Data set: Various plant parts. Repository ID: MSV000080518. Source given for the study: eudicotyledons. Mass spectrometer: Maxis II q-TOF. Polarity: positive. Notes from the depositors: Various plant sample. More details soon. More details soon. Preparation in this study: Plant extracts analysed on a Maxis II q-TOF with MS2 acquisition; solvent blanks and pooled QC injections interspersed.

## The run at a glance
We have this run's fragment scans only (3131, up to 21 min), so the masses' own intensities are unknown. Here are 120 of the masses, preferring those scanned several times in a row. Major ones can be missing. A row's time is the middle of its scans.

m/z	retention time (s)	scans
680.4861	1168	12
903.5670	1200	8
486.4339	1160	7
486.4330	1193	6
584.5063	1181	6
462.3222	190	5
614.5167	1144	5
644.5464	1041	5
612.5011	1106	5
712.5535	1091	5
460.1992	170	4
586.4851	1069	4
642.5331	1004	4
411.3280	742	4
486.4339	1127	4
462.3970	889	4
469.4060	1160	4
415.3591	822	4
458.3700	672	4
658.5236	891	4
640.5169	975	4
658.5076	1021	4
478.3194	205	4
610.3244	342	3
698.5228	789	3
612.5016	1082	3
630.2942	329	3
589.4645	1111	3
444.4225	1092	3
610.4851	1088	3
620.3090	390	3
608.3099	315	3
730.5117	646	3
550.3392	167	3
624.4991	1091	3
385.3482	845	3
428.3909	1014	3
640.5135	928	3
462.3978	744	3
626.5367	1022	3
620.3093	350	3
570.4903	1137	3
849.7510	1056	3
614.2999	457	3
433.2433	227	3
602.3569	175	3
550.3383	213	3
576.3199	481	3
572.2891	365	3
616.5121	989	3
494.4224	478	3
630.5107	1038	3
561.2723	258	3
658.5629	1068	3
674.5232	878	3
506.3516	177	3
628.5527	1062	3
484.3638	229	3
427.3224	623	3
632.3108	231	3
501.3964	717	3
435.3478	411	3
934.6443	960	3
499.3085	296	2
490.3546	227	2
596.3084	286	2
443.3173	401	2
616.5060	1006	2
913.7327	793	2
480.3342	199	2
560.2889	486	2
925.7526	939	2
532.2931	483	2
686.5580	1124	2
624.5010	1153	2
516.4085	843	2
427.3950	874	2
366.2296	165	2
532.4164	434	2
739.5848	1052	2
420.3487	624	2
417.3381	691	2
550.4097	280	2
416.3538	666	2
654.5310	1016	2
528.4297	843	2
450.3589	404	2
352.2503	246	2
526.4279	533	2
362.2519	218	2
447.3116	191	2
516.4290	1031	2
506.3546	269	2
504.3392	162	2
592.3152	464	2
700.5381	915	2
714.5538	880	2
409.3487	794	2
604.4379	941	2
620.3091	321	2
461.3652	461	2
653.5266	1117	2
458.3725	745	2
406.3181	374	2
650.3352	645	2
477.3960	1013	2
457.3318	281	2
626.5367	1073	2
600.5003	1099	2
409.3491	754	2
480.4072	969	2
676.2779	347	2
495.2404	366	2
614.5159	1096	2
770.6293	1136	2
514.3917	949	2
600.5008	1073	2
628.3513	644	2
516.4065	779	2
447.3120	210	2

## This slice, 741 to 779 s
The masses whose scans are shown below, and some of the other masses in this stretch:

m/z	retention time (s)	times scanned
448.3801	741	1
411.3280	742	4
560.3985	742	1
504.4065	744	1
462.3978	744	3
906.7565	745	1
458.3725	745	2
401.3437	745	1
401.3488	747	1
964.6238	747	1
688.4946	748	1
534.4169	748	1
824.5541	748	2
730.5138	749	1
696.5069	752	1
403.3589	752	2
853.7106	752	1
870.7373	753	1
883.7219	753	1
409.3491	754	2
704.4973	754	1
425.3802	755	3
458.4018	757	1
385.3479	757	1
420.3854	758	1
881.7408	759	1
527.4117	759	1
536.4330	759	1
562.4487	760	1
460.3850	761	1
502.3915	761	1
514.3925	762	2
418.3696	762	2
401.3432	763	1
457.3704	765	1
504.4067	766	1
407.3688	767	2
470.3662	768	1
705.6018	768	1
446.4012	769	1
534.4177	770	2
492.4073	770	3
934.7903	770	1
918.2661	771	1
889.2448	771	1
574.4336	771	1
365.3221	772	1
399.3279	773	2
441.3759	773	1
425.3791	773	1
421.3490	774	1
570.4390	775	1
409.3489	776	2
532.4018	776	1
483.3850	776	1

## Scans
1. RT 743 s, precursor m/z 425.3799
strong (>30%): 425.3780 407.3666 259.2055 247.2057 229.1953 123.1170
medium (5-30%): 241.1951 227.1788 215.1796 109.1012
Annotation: Composition C30H49O+; not identified further. Confidence 1.00.

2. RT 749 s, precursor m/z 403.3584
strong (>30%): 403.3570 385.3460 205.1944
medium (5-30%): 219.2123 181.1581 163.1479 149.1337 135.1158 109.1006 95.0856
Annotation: Composition C27H47O2+; not identified further. Confidence 1.00.

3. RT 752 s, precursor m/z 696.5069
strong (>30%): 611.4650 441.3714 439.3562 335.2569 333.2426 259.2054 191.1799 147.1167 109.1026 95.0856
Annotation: Low-mass fragments fit 147.1167 C11H15+, 95.0856 C7H11+.

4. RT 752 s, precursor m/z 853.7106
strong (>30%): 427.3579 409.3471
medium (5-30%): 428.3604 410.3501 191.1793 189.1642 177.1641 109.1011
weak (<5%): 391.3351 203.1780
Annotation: Tentative composition C58H93O4+. Confidence 0.77.

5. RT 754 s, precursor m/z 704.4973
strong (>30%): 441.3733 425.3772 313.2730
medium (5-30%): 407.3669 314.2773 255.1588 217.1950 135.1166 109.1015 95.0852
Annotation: C37H70NO11+; most likely C37H66O11 as [M+NH4]+. No structure assigned.

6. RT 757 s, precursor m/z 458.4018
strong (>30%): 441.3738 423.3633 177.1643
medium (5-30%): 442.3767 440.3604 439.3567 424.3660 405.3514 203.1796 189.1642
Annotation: C30H52NO2+; most likely C30H48O2 as [M+NH4]+. No structure assigned. Confidence 0.98.

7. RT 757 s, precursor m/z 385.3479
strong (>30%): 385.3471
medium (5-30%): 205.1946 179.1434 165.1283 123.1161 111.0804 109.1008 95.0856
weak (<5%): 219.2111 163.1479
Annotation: C27H45O+; most likely C27H44O as [M+H]+. No structure assigned. Confidence 0.71.

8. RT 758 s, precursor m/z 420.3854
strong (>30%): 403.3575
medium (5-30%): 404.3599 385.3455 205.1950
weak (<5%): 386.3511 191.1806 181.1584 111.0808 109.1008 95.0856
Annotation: Composition C27H50NO2+; not identified further. Confidence 1.00.

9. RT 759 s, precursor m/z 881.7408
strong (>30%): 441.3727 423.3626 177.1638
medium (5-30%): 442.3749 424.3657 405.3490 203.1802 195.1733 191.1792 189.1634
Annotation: Composition C60H97O4+; not identified further. Confidence 0.95.

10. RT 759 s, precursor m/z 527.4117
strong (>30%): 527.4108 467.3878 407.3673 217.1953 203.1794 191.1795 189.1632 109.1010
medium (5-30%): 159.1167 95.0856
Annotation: Composition C34H55O4+; not identified further. Confidence 1.00. Class: Prenol lipids.

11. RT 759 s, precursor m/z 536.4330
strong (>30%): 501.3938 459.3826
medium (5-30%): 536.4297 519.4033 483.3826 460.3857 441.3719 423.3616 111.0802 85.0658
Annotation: Precursor loses H2O + NH3 to 501.3938. Tentative composition C32H58NO5+. Confidence 0.89.

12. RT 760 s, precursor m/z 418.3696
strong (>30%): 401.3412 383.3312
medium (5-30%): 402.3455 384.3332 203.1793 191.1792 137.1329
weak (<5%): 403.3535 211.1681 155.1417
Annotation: Composition C27H48NO2+; not identified further. Confidence 1.00.

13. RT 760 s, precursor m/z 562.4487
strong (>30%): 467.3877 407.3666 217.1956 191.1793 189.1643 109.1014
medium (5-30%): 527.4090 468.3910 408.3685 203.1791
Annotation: C34H60NO5+; most likely C34H56O5 as [M+NH4]+. No structure assigned. Confidence 0.98. Class: Prenol lipids.

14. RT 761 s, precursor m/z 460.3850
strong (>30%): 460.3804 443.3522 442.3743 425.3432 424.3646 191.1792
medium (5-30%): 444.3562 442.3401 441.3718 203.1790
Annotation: Precursor loses H2O to 442.3743.

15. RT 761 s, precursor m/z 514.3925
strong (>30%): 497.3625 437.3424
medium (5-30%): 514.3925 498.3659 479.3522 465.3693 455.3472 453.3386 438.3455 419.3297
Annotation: Precursor loses NH3 to 497.3625, H2O + NH3 to 479.3522. Tentative composition C32H52NO4+. Confidence 0.75.

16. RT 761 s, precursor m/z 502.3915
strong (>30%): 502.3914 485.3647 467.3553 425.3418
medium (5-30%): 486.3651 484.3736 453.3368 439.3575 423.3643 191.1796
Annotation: Composition C31H52NO4+; not identified further. Confidence 0.98.

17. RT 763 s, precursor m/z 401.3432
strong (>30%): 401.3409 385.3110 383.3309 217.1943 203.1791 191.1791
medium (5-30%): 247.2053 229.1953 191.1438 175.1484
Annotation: Composition C27H45O2+; not identified further. Confidence 1.00.

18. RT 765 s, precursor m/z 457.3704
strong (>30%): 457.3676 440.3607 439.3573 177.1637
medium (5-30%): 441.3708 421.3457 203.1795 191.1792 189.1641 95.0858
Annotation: Precursor loses H2O to 439.3573, 2 H2O to 421.3457. Composition C30H49O3+; not identified further. This scan alone may not settle the call. Confidence 0.98.

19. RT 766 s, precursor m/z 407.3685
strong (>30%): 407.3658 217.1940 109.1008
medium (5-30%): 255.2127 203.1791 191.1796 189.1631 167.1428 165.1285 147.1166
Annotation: C30H47+; most likely C30H50O2 as [M+H-2H2O]+. No structure assigned. This scan alone may not settle the call. Confidence 0.71.

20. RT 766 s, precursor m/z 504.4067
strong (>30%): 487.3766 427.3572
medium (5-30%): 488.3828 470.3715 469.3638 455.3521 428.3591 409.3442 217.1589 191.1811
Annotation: Precursor loses NH3 to 487.3766. Composition C31H54NO4+; not identified further. This scan alone may not settle the call. Confidence 0.95.

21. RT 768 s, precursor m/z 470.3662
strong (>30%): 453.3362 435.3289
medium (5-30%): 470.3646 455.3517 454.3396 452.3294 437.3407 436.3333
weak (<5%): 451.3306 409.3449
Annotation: Precursor loses NH3 to 453.3362, H2O + NH3 to 435.3289. Tentative composition C30H48NO3+. This ion alone may not settle the call. Confidence 0.69.

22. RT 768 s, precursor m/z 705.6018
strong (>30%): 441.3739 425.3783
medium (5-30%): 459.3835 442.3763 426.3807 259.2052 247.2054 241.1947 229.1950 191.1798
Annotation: Unassigned.

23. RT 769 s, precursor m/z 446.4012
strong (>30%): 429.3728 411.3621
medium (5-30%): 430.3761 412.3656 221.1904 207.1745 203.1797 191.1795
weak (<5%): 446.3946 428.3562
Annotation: C29H52NO2+; most likely C29H48O2 as [M+NH4]+. No structure assigned. Confidence 0.97.

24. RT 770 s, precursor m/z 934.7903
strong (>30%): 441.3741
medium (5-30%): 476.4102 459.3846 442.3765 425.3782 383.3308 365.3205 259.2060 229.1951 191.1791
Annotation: Unassigned.

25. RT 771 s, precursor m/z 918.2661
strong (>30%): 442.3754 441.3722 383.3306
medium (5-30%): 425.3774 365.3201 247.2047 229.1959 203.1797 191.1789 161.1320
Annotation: No annotation.

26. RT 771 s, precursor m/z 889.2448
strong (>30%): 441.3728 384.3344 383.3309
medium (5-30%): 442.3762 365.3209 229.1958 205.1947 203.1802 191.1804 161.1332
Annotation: No annotation.

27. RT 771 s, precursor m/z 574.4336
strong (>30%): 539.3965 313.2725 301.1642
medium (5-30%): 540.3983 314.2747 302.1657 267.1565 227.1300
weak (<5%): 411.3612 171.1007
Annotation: Precursor loses H2O + NH3 to 539.3965. Tentative composition C31H60NO8+.

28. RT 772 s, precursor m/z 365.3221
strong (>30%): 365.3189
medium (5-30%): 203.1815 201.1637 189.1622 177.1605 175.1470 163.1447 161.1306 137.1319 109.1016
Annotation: Composition C27H41+; not identified further. This ion alone may not settle the call.

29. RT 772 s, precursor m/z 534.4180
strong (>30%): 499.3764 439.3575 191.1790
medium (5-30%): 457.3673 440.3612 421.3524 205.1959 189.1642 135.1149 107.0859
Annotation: Composition C32H56NO5+; not identified further. Confidence 1.00. Class: Prenol lipids.

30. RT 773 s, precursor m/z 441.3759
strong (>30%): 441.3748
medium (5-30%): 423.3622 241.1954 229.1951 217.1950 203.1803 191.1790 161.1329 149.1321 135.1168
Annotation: Composition C30H49O2+; not identified further. Confidence 1.00. Class: Prenol lipids.

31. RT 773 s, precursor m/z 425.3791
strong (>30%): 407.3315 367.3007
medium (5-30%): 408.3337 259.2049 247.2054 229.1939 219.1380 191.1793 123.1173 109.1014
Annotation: Composition C30H49O+; not identified further. Confidence 0.99. Class: Prenol lipids.

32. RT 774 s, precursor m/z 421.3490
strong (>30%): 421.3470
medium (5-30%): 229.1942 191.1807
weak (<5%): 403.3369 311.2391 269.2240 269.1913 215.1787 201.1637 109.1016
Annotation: Precursor loses H2O to 403.3369. Tentative composition C30H45O+. Confidence 0.57.

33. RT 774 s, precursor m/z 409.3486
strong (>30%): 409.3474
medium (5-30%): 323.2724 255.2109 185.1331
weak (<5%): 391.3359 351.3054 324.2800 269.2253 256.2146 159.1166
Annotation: Tentative composition C29H45O+. Confidence 0.63.

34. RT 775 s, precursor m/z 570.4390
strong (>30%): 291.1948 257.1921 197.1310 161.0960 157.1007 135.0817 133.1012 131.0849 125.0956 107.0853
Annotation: C32H60NO7+; most likely C32H56O7 as [M+NH4]+. No structure assigned. This scan alone may not settle the call. Confidence 0.90.

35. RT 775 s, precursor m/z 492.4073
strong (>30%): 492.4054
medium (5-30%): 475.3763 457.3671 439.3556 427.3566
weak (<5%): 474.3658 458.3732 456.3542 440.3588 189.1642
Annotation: C30H54NO4+; most likely C30H50O4 as [M+NH4]+. No structure assigned. Confidence 0.94.

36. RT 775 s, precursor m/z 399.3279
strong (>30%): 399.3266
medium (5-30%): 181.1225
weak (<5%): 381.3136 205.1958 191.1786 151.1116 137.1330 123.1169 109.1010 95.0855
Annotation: Tentative composition C27H43O2+. Confidence 0.80.

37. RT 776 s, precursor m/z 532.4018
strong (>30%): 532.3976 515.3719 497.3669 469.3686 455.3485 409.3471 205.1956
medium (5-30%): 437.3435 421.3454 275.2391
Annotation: C32H54NO5+; most likely C32H50O5 as [M+NH4]+. No structure assigned. Confidence 0.94.

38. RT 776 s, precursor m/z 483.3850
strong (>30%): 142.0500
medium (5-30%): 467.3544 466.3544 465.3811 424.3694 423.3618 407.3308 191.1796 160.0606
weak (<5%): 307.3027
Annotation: Precursor loses C2H4O2 to 423.3618. Low-mass fragments fit 142.0500 C6H8NO3+.

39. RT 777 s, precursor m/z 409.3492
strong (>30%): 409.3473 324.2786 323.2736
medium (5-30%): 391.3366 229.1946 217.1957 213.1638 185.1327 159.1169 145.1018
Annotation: Composition C29H45O+; not identified further. Confidence 0.99.

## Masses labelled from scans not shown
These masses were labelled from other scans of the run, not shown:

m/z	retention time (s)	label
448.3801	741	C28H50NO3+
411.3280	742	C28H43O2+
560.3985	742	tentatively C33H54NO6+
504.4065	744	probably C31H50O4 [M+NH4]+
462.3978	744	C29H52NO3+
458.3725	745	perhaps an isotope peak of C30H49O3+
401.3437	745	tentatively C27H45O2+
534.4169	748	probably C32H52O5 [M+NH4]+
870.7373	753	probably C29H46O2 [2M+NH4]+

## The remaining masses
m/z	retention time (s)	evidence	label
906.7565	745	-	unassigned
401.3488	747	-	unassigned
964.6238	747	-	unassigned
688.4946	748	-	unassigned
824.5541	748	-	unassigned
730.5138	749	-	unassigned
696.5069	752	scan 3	unassigned
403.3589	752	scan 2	C27H47O2+
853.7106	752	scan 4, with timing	probably [2M+H]+ of the molecule that gives 870.7373 (C29H46O2)
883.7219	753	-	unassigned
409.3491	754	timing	probably [M+H-H2O]+ of the molecule that gives 870.7373 (C29H46O2)
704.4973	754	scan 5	probably C37H66O11 [M+NH4]+
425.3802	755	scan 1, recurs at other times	C30H49O+ (perhaps background, or a peak's tail)
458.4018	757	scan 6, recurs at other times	probably C30H48O2 [M+NH4]+ (perhaps background, or a peak's tail)
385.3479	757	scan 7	probably C27H44O [M+H]+
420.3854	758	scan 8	C27H50NO2+
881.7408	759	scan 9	C60H97O4+
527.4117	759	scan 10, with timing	probably [M+H-H2O]+ of the molecule that gives 562.4487 (C34H56O5)
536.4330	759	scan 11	tentatively C32H58NO5+
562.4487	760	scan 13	probably C34H56O5 [M+NH4]+
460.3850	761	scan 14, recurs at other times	unassigned (perhaps background, or a peak's tail)
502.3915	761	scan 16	C31H52NO4+
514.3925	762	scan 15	tentatively C32H52NO4+
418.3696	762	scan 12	C27H48NO2+
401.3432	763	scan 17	C27H45O2+
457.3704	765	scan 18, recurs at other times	probably C30H49O3+ (perhaps background, or a peak's tail)
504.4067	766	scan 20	probably C31H54NO4+
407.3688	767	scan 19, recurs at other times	probably C30H50O2 [M+H-2H2O]+ (perhaps background, or a peak's tail)
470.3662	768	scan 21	tentatively C30H48NO3+
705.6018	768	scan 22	unassigned
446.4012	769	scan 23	probably C29H48O2 [M+NH4]+
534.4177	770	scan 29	C32H56NO5+
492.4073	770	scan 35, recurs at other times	probably C30H50O4 [M+NH4]+ (perhaps background, or a peak's tail)
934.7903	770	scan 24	unassigned
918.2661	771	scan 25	unassigned
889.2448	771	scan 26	unassigned
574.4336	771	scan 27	tentatively C31H60NO8+
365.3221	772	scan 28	probably C27H41+
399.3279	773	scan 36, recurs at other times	tentatively C27H43O2+ (perhaps background, or a peak's tail)
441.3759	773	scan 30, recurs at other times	C30H49O2+ (perhaps background, or a peak's tail)
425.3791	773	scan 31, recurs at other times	C30H49O+ (perhaps background, or a peak's tail)
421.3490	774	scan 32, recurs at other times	tentatively C30H45O+ (perhaps background, or a peak's tail)
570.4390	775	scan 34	probably C32H56O7 [M+NH4]+
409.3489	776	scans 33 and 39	tentatively C29H45O+
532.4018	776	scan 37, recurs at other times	probably C32H50O5 [M+NH4]+ (perhaps background, or a peak's tail)
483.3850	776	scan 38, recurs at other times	unassigned (perhaps background, or a peak's tail)

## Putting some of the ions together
- At 753 s, 3 masses probably come from one molecule, C29H46O2: 870.7373 [2M+NH4]+, 409.3491 [M+H-H2O]+ and 853.7106 [2M+H]+.
- At 760 s, 2 masses probably come from one molecule, C34H56O5: 562.4487 [M+NH4]+ and 527.4117 [M+H-H2O]+.